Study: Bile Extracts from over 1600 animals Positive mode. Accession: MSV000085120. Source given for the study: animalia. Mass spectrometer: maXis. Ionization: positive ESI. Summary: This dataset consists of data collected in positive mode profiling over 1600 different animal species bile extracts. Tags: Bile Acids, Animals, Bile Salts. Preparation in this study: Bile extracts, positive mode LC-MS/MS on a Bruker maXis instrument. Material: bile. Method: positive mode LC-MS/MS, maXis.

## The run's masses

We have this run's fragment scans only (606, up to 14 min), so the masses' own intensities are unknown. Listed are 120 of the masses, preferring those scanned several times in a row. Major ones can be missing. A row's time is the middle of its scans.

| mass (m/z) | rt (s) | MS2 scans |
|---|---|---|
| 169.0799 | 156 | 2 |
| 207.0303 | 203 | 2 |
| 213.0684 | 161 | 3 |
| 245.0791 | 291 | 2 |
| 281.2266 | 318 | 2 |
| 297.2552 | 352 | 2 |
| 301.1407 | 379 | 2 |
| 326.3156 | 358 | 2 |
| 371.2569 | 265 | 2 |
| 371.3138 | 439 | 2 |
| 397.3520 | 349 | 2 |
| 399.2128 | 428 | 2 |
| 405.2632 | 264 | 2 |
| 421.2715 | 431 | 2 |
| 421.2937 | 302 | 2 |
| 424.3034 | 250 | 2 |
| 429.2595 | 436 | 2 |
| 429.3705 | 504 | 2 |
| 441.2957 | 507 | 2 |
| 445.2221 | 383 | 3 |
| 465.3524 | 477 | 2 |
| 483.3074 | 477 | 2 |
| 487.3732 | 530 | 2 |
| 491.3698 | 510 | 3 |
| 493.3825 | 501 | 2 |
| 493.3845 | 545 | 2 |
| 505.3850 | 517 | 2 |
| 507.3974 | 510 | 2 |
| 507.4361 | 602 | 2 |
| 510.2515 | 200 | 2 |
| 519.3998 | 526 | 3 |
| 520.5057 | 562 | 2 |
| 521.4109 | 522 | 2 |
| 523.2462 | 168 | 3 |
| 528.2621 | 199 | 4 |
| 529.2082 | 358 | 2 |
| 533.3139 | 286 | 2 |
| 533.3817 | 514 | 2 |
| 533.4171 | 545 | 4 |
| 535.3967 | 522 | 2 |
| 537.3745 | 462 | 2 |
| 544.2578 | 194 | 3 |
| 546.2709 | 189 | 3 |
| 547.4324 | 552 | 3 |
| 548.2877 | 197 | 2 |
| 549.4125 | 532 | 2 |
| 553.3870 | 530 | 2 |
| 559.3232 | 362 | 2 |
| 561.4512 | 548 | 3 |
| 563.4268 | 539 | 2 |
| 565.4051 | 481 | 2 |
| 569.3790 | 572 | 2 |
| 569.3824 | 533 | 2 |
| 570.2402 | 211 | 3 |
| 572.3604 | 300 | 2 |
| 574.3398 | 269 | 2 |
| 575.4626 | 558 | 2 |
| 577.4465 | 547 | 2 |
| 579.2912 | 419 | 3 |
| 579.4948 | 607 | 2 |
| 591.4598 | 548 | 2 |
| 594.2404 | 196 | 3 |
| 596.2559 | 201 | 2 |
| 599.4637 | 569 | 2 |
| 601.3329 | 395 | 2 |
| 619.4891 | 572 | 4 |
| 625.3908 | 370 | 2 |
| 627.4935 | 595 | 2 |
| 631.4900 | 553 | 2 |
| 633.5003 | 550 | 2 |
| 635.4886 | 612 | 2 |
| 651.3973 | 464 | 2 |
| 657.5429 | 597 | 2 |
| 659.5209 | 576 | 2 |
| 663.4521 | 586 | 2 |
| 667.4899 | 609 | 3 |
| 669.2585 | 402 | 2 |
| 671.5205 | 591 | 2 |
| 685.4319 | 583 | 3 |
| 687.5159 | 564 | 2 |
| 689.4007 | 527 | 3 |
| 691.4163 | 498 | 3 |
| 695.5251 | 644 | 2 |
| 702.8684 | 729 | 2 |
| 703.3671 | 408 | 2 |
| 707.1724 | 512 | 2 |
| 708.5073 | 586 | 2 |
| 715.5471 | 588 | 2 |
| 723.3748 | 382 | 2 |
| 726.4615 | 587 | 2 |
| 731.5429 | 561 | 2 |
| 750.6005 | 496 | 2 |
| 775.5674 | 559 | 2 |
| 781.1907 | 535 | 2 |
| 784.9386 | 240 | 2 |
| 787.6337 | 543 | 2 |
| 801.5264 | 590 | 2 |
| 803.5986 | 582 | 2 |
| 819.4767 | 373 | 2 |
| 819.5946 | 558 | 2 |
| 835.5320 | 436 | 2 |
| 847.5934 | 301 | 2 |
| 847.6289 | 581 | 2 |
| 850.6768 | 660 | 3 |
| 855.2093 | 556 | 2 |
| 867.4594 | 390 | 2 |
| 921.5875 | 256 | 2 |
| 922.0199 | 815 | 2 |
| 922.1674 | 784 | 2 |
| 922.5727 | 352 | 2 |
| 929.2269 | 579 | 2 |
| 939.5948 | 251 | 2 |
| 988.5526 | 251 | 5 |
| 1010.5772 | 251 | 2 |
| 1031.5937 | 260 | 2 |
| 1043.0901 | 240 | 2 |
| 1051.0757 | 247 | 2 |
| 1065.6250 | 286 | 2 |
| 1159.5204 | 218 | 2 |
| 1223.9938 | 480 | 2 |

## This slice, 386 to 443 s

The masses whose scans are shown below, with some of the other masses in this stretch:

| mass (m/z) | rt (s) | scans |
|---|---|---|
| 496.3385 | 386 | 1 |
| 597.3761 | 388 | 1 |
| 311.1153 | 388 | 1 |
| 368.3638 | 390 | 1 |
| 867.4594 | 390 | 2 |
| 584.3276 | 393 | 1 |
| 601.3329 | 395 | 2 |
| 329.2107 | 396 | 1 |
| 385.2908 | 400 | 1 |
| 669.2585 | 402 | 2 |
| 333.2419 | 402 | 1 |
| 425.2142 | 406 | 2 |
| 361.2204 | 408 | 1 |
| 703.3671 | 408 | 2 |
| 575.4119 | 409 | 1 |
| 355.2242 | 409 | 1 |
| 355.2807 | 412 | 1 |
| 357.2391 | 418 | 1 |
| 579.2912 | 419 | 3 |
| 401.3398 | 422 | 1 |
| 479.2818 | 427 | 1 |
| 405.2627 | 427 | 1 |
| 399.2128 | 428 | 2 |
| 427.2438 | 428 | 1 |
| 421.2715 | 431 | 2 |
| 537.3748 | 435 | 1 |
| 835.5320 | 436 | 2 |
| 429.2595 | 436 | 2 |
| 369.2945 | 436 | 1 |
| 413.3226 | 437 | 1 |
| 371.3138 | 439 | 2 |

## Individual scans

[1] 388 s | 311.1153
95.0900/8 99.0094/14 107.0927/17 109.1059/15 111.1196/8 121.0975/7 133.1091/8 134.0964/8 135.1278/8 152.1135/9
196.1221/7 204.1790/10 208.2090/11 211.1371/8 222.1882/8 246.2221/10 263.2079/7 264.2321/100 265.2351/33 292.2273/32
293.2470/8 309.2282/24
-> Low-mass fragments fit 134.0964 C9H12N+.

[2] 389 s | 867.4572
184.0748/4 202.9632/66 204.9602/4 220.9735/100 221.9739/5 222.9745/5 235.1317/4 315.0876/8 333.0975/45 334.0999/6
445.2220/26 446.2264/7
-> Ion formula probably C40H76NaO14S2+. (p = 0.79)

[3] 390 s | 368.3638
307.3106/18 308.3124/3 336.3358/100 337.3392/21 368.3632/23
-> Formula candidates: C22H46N3O+ 0.34.

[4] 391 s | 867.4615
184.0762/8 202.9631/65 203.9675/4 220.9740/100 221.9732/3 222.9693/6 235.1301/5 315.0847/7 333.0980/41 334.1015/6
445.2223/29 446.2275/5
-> Ion formula probably C40H76NaO14S2+. (p = 0.79).
Annotated peaks: 235.1301 C12H20NaO3+

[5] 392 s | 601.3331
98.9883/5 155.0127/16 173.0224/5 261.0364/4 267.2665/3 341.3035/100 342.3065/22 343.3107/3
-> Probably LPI 18:0, C27H53O12P, as [M+H]+. (p = 0.78).
Annotated peaks: 341.3035 C21H41O3+

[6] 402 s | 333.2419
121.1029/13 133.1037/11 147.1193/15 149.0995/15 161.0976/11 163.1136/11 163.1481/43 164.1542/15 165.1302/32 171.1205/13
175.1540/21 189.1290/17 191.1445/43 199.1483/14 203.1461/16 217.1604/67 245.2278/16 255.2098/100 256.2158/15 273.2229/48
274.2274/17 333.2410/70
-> Precursor loses C2H4O2 to 273.2229. Low-mass fragments fit 163.1481 C12H19+.

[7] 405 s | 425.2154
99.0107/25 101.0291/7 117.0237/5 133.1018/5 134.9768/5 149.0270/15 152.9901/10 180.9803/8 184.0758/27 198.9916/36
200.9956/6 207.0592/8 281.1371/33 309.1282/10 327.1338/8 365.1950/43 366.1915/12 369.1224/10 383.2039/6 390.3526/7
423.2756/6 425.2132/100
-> Precursor loses C2H4O2 to 365.1950. Low-mass fragments fit 133.1018 C10H13+.

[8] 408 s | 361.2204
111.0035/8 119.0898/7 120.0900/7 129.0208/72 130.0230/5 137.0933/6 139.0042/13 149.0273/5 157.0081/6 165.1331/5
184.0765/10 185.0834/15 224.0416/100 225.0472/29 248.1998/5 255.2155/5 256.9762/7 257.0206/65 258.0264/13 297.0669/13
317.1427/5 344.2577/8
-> Ion formula probably C18H33O7+. Much of the strong signal is not assigned to this ion.

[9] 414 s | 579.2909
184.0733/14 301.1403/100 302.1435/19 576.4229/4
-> Ion formula probably C32H44NaO8+. (p = 0.86).
Annotated peaks: 301.1403 C16H22NaO4+

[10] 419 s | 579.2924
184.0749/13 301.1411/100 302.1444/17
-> The ion is C32H44NaO8+. (p = 0.91).
Annotated peaks: 301.1411 C16H22NaO4+

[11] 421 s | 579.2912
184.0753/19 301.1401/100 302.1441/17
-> Ion formula probably C32H44NaO8+. A better scan would help confirm this. (p = 0.89).
Annotated peaks: 301.1401 C16H22NaO4+

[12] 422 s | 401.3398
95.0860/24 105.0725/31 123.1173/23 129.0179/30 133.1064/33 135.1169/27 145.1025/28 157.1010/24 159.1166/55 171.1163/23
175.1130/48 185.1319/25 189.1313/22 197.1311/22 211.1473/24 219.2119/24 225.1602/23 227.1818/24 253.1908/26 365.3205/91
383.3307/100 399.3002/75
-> The ion is C27H45O2+.

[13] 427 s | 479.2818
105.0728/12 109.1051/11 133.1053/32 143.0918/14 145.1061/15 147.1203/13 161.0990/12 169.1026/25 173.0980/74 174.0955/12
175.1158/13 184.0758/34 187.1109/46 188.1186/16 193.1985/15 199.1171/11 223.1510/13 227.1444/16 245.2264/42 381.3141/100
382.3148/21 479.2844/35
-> Unknown.

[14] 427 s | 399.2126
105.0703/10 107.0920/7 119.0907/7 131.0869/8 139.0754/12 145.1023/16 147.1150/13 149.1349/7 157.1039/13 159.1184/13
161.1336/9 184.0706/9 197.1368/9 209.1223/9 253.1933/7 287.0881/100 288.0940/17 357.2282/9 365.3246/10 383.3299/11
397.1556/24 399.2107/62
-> Low-mass fragments fit 105.0703 C8H9+.

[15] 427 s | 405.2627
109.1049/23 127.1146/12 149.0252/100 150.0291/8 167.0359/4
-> The ion is C24H37O5+. This ion alone may not settle the call. Much of the strong signal is not assigned to this ion.

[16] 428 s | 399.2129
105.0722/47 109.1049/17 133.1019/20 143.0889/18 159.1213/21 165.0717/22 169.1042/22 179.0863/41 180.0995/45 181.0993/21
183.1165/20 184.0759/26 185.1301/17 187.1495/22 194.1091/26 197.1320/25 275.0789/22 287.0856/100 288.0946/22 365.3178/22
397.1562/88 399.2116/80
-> Ion formula probably C22H32NaO5+. Much of the strong signal is not assigned to this ion.

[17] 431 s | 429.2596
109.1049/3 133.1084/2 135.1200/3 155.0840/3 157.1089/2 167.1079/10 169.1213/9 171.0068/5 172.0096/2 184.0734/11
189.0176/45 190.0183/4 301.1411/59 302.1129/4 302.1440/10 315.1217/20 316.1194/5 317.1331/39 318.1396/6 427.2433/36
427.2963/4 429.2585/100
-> Ion C24H38NaO5+, likely [M+Na]+ of C24H38O5; structure open.

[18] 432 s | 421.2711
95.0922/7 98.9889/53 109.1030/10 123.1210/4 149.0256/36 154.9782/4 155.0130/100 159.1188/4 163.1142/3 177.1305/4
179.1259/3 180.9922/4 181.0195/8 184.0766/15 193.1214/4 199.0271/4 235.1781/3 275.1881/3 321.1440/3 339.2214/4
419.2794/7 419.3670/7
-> Ion formula probably C21H42O6P+. A better scan would help confirm this.

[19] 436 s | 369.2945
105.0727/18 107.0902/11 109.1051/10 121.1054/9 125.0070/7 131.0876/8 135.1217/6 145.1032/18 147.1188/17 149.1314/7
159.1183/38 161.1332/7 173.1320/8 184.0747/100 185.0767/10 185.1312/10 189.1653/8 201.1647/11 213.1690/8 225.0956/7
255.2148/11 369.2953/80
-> Low-mass fragments fit 161.1332 C12H17+.

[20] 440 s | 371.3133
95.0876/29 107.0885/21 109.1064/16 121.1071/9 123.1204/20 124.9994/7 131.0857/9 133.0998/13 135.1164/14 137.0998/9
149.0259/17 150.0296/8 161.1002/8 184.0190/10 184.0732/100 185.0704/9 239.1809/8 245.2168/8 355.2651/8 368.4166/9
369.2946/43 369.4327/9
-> Low-mass fragments fit 135.1164 C10H15+, 131.0857 C10H11+.

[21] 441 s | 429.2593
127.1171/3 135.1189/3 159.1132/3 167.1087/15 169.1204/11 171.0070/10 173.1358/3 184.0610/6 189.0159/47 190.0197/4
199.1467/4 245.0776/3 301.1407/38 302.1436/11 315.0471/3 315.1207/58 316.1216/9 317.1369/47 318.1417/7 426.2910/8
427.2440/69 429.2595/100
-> Ion C24H38NaO5+, likely [M+Na]+ of C24H38O5; structure open. (p = 0.94).
Annotated peaks: 429.2595 precursor; 317.1369 C16H22NaO5+; 315.1207 C16H20NaO5+; 301.1407 C16H22NaO4+; 189.0159 C8H6NaO4+; 169.1204 C8H18NaO2+

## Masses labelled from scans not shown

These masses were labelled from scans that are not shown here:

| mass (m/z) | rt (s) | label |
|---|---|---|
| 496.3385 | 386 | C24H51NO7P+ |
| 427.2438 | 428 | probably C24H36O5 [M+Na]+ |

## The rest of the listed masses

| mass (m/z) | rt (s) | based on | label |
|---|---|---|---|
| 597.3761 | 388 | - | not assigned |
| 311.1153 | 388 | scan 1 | not assigned |
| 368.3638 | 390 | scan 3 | not assigned |
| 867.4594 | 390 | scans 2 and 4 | tentatively C40H76NaO14S2+ |
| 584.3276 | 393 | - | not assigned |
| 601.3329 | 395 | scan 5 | likely LPI 18:0, C27H53O12P [M+H]+ |
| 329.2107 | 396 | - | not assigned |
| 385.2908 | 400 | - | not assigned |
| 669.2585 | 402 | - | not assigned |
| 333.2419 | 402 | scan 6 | not assigned |
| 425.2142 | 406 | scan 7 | not assigned |
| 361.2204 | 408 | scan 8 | tentatively C18H33O7+ (the spectrum may be mixed) |
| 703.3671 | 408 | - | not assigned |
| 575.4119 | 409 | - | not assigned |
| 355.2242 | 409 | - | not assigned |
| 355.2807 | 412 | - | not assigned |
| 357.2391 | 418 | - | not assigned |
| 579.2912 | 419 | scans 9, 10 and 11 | tentatively C32H44NaO8+ |
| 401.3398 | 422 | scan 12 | probably C27H45O2+ |
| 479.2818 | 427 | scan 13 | not assigned |
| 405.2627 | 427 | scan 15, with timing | probably [M+H]+ of the molecule that gives 427.2438 (C24H36O5) |
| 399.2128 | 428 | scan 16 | tentatively C22H32NaO5+ (the spectrum may be mixed) |
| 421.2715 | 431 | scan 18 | tentatively C21H42O6P+ |
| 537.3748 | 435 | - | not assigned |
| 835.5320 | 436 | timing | probably [2M+Na]+ of the molecule that gives 429.2595 (C24H38O5) |
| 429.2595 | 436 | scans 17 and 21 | probably C24H38O5 [M+Na]+ |
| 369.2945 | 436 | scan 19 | not assigned |
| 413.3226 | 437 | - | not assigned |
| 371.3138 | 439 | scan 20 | not assigned |

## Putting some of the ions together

- At 428 s, 2 masses probably come from one molecule, C24H36O5: 427.2438 [M+Na]+ and 405.2627 [M+H]+.
- At 436 s, 2 masses probably come from one molecule, C24H38O5: 429.2595 [M+Na]+ and 835.5320 [2M+Na]+.